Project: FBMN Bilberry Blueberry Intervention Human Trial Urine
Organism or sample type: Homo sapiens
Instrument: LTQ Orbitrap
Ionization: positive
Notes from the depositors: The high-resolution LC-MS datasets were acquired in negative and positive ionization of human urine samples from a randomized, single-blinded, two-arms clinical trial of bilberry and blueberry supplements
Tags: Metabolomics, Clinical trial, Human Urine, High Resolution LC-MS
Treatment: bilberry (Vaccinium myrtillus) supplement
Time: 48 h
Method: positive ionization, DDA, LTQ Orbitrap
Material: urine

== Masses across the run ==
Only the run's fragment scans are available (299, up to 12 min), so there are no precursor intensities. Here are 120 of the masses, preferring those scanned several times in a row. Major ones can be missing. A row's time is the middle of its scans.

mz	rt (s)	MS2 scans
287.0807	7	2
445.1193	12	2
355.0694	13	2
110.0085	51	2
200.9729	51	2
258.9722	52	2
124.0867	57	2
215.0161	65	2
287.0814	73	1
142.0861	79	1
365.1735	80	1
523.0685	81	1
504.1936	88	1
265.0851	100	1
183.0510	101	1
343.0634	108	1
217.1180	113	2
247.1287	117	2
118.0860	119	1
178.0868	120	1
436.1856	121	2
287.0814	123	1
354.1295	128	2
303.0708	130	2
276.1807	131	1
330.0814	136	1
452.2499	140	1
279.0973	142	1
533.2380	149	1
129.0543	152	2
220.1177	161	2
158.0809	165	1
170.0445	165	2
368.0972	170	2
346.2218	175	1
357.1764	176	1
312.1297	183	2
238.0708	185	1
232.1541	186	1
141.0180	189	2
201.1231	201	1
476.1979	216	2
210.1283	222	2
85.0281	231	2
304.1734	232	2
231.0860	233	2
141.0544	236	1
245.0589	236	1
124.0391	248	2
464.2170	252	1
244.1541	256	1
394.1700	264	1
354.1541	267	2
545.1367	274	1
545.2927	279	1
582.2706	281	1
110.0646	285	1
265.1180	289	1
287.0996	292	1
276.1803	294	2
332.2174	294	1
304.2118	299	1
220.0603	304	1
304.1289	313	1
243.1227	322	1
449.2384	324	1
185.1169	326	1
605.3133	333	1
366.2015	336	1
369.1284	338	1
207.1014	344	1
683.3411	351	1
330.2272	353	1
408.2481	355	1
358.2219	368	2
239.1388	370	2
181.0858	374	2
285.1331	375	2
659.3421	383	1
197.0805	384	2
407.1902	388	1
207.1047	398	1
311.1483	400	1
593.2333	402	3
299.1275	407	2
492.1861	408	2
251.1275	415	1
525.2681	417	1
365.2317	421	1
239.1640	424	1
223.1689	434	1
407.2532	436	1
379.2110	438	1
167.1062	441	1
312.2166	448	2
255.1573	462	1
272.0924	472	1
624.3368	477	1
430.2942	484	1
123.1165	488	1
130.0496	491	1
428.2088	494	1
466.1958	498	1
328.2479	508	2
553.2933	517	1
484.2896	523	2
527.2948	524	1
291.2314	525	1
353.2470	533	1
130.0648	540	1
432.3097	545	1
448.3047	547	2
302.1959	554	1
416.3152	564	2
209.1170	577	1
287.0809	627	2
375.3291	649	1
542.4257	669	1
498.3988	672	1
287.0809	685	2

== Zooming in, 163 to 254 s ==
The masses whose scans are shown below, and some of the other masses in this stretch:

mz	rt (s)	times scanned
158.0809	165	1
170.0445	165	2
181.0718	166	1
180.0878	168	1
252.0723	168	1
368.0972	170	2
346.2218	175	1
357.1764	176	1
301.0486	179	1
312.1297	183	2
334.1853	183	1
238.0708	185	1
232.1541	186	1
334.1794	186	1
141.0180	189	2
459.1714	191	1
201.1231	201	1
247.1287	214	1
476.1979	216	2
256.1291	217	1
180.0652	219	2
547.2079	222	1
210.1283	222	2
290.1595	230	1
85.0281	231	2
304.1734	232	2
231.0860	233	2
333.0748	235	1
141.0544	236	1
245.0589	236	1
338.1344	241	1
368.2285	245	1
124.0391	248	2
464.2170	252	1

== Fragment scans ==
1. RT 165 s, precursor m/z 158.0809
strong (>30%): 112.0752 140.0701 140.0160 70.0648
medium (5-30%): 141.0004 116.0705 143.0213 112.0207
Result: Tentatively N-acetylproline, CC(=O)N1CCCC1C(=O)O (C7H11NO3, [M+H]+).
Assigned peaks:
- m/z 70.0648 C4H8N+
- m/z 112.0752 C6H10NO+
- m/z 116.0705 C5H10NO2+
- m/z 140.0701 C7H10NO2+
Ranked candidates for C7H11NO3 [M+H]+:
- N-acetylproline, CC(=O)N1CCCC1C(=O)O (61%)
- other (39%)

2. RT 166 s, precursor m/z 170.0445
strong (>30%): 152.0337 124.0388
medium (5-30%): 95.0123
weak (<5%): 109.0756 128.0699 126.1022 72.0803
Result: [M+H]+ of C7H7NO4, probably N-(2-furoyl)glycine, O=C(O)CNC(=O)c1ccco1.
Assigned peaks:
- m/z 95.0123 C5H3O2+ (*C(=O)c1ccco1)
- m/z 124.0388 C6H6NO2+
- m/z 152.0337 C7H6NO3+
Ranked candidates for C7H7NO4 [M+H]+:
- N-(2-furoyl)glycine, O=C(O)CNC(=O)c1ccco1 (76%)
- other (24%)

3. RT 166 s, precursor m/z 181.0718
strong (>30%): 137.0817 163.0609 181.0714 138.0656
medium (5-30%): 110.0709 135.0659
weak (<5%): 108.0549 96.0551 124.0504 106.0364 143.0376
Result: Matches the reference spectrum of Theobromine. Formula C7H8N4O2, ion [M+H]+, structure Cn1cnc2c1c(O)nc(=O)n2C.
Assigned peaks:
- m/z 96.0551 C4H6N3+
- m/z 108.0549 C5H6N3+
- m/z 110.0709 C5H8N3+
- m/z 135.0659 C6H7N4+
- m/z 137.0817 C6H9N4+
- m/z 138.0656 C6H8N3O+
- m/z 163.0609 C7H7N4O+
- m/z 181.0714 C7H9N4O2+ (precursor)

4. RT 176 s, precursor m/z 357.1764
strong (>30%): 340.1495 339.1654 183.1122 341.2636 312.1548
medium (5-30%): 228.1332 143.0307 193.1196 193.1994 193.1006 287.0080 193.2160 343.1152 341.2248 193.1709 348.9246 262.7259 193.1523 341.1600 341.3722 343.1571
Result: Best ion formula, uncertain: C15H25N4O6+.
Assigned peaks:
- m/z 183.1122 C9H15N2O2+
- m/z 193.1196 C10H15N3O+•
- m/z 228.1332 C10H18N3O3+
- m/z 312.1548 C14H22N3O5+
- m/z 339.1654 C15H23N4O5+
- m/z 340.1495 C15H22N3O6+

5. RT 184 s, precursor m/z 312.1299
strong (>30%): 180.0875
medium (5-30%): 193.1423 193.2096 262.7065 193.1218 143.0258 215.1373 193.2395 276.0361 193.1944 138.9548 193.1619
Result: Ion C12H18N5O5+, likely [M+H]+ of C12H17N5O5; structure open.
Assigned peaks:
- m/z 180.0875 C7H10N5O+
Ranked candidates for C12H17N5O5 [M+H]+:
- N2,N2-Dimethylguanosine, CN(C)c1nc2c(ncn2C2OC(CO)C(O)C2O)c(=O)[nH]1 (43%)
- other (57%)

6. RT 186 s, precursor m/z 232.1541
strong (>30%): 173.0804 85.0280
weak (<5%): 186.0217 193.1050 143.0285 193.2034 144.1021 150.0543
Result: Level 3: CAR 4:0 | C11H21NO4 | [M+H]+.
Assigned peaks:
- m/z 85.0280 C4H5O2+
- m/z 173.0804 C8H13O4+

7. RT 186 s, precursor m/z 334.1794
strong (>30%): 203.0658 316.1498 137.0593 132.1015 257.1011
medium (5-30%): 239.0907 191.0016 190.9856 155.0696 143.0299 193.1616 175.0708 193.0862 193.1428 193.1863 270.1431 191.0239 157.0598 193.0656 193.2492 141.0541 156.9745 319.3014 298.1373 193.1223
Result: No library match. Formula: undetermined.

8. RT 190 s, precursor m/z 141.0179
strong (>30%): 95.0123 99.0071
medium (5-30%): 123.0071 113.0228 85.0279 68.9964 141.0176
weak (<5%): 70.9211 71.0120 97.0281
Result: The ion is C6H5O4+.
Assigned peaks:
- m/z 68.9964 C3HO2+
- m/z 85.0279 C4H5O2+
- m/z 95.0123 C5H3O2+
- m/z 99.0071 C4H3O3+
- m/z 113.0228 C5H5O3+
- m/z 141.0176 C6H5O4+ (precursor)

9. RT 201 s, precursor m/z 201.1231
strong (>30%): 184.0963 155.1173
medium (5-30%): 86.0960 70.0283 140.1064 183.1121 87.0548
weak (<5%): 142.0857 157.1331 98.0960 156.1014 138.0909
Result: Ion C9H17N2O3+, likely [M+H]+ of C9H16N2O3; structure open.
Assigned peaks:
- m/z 70.0283 C3H4NO+
- m/z 86.0960 C5H12N+
- m/z 87.0548 C3H7N2O+
- m/z 140.1064 C8H14NO+
- m/z 142.0857 C7H12NO2+
- m/z 155.1173 C8H15N2O+
- m/z 183.1121 C9H15N2O2+
- m/z 184.0963 C9H14NO3+
Ranked candidates for C9H16N2O3 [M+H]+:
- 2-tert-butyl-6-oxo-1,3-diazinane-4-carboxylic acid, CC(C)(C)C1NC(=O)CC(C(=O)O)N1 (7%)
- 2-(2-methylpropyl)-6-oxo-1,3-diazinane-4-carboxylic acid, CC(C)CC1NC(=O)CC(C(=O)O)N1 (5%)
- other (88%)

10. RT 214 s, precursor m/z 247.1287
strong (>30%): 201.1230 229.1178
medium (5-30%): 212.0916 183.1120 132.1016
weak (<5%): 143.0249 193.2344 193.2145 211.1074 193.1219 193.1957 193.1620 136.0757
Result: Ion C10H19N2O5+, likely [M+H]+ of C10H18N2O5; structure open.
Assigned peaks:
- m/z 132.1016 C6H14NO2+
- m/z 183.1120 C9H15N2O2+
- m/z 201.1230 C9H17N2O3+
- m/z 212.0916 C10H14NO4+
- m/z 229.1178 C10H17N2O4+

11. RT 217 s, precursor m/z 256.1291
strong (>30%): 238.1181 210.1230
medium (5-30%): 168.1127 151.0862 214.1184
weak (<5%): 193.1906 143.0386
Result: Ion C11H18N3O4+, likely [M+H]+ of C11H17N3O4; structure open.
Assigned peaks:
- m/z 151.0862 C8H11N2O+
- m/z 168.1127 C8H14N3O+
- m/z 210.1230 C10H16N3O2+
- m/z 214.1184 C9H16N3O3+
- m/z 238.1181 C11H16N3O3+
Ranked candidates for C11H17N3O4 [M+H]+:
- CC(=O)NC(CCCCNC(=O)CC#N)C(=O)O (in silico) (14%)
- other (86%)

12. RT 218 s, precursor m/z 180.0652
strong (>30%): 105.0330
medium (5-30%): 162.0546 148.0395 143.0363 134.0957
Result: Ion C9H10NO3+, likely [M+H]+ of C9H9NO3; structure open.
Assigned peaks:
- m/z 105.0330 C7H5O+
- m/z 143.0363 C9H5NO+•
- m/z 148.0395 C8H6NO2+
- m/z 162.0546 C9H8NO2+
Ranked candidates for C9H9NO3 [M+H]+:
- Hippuric acid, O=C(O)CNC(=O)c1ccccc1 (48%)
- 4-methoxy-3,4-dihydro-1,3-benzoxazin-2-one, COC1NC(=O)Oc2ccccc21 (4%)
- other (48%)

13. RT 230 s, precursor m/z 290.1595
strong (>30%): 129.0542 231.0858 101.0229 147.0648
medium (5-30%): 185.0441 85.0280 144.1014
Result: The ion is C13H24NO6+.
Assigned peaks:
- m/z 85.0280 C4H5O2+
- m/z 101.0229 C4H5O3+
- m/z 129.0542 C6H9O3+
- m/z 144.1014 C7H14NO2+
- m/z 147.0648 C6H11O4+
- m/z 231.0858 C10H15O6+

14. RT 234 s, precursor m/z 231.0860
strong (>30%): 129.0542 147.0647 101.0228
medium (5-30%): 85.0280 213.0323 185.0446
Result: Ion C10H15O6+, likely [M+H]+ of C10H14O6; structure open.
Assigned peaks:
- m/z 85.0280 C4H5O2+
- m/z 101.0228 C4H5O3+
- m/z 129.0542 C6H9O3+
- m/z 147.0647 C6H11O4+
- m/z 185.0446 C8H9O5+

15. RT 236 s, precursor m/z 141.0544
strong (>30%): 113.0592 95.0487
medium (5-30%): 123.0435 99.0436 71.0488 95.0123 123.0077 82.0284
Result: The ion is C7H9O3+.
Assigned peaks:
- m/z 71.0488 C4H7O+
- m/z 95.0123 C5H3O2+
- m/z 95.0487 C6H7O+
- m/z 99.0436 C5H7O2+
- m/z 113.0592 C6H9O2+
- m/z 123.0435 C7H7O2+

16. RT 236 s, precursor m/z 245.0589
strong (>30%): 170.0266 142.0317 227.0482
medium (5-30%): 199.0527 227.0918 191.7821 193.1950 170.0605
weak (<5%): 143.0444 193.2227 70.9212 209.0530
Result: Ion C9H13N2O4S+, likely [M+H]+ of C9H12N2O4S; structure open.
Assigned peaks:
- m/z 142.0317 C6H8NOS+
- m/z 143.0444 C5H7N2O3+
- m/z 170.0266 C7H8NO2S+
- m/z 199.0527 C8H11N2O2S+
- m/z 227.0482 C9H11N2O3S+
Ranked candidates for C9H12N2O4S [M+H]+:
- O=C(O)CNC(=O)C1CSC2CCC(=O)N21 (in silico) (13%)
- Cc1sc(=O)n(CC(=O)NCC(=O)O)c1C (6%)
- other (81%)

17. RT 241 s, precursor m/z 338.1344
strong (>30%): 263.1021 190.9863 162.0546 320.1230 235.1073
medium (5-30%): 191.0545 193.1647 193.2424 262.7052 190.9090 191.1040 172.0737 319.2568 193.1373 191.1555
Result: Ion C15H20N3O6+, likely [M+H]+ of C15H19N3O6; structure open.
Assigned peaks:
- m/z 162.0546 C9H8NO2+
- m/z 191.0545 C7H11O6+
- m/z 191.1040 C10H13N3O+•
- m/z 235.1073 C12H15N2O3+
- m/z 263.1021 C13H15N2O4+
- m/z 320.1230 C15H18N3O5+
Ranked candidates for C15H19N3O6 [M+H]+:
- Phe-Asp-Gly, NC(Cc1ccccc1)C(=O)NC(CC(=O)O)C(=O)NCC(=O)O (9%)
- Asp-Phe-Gly, NC(CC(=O)O)C(=O)NC(Cc1ccccc1)C(=O)NCC(=O)O (6%)
- O=C(O)CNC(=O)CCCCC(=O)NCc1ccc([N+](=O)[O-])cc1 (in silico) (3%)
- other (82%)

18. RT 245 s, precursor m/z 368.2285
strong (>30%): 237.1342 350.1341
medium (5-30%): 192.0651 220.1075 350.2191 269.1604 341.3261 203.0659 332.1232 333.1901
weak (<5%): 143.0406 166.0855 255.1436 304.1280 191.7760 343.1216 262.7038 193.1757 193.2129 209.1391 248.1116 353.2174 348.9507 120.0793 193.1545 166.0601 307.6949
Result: Ion C17H30N5O4+, likely [M+H]+ of C17H29N5O4; structure open.
Assigned peaks:
- m/z 166.0855 C9H12NO2+
- m/z 192.0651 C10H10NO3+
- m/z 220.1075 C11H14N3O2+
- m/z 237.1342 C11H17N4O2+
- m/z 269.1604 C12H21N4O3+
- m/z 333.1901 C17H25N4O3+
- m/z 350.2191 C17H28N5O3+

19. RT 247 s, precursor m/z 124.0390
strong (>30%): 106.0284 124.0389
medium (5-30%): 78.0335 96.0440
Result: Ion C6H6NO2+, likely [M+H]+ of C6H5NO2; structure open.
Assigned peaks:
- m/z 78.0335 C5H4N+
- m/z 96.0440 C5H6NO+
- m/z 106.0284 C6H4NO+
- m/z 124.0389 C6H6NO2+ (precursor)
Ranked candidates for C6H5NO2 [M+H]+:
- Picolinic acid, O=C(O)c1ccccn1 (33%)
- nicotinic acid, O=C(O)c1cccnc1 (10%)
- other (57%)

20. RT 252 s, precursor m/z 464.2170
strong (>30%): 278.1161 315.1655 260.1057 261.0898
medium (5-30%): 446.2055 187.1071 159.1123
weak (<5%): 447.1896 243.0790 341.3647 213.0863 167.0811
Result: Ion C18H34N5O7S+, likely [M+H]+ of C18H33N5O7S; structure open.
Assigned peaks:
- m/z 159.1123 C7H15N2O2+
- m/z 187.1071 C8H15N2O3+
- m/z 260.1057 C10H18N3O3S+
- m/z 261.0898 C10H17N2O4S+
- m/z 278.1161 C10H20N3O4S+
- m/z 315.1655 C13H23N4O5+
- m/z 446.2055 C18H32N5O6S+

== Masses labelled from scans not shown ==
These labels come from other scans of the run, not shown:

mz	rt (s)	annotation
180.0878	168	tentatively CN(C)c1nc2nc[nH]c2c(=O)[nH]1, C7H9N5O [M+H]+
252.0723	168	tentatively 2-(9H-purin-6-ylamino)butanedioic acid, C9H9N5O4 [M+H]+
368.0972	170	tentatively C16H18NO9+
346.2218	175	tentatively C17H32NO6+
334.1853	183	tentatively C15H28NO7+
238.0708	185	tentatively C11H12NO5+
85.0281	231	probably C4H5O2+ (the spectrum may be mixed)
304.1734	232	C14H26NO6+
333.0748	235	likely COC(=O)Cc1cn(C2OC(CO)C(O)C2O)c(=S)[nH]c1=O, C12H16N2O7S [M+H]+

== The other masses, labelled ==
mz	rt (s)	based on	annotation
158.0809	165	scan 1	tentatively N-acetylproline, C7H11NO3 [M+H]+
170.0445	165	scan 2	likely N-(2-furoyl)glycine, C7H7NO4 [M+H]+
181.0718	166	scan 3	putatively Theobromine, C7H8N4O2 [M+H]+
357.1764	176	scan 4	tentatively C15H25N4O6+
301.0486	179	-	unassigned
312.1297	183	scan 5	probably C12H17N5O5 [M+H]+
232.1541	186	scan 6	CAR 4:0, C11H21NO4 [M+H]+
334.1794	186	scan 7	unassigned
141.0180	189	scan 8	C6H5O4+
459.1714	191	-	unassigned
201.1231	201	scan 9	probably C9H16N2O3 [M+H]+
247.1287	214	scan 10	probably C10H18N2O5 [M+H]+
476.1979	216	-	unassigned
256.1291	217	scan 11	probably C11H17N3O4 [M+H]+
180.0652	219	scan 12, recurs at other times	probably C9H9NO3 [M+H]+ (perhaps background, or a peak's tail)
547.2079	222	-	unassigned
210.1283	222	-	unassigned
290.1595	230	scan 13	C13H24NO6+
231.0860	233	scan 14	probably C10H14O6 [M+H]+
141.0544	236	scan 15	C7H9O3+
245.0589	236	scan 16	probably C9H12N2O4S [M+H]+
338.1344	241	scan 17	probably C15H19N3O6 [M+H]+
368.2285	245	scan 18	probably C17H29N5O4 [M+H]+
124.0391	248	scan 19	probably C6H5NO2 [M+H]+
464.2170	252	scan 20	probably C18H33N5O7S [M+H]+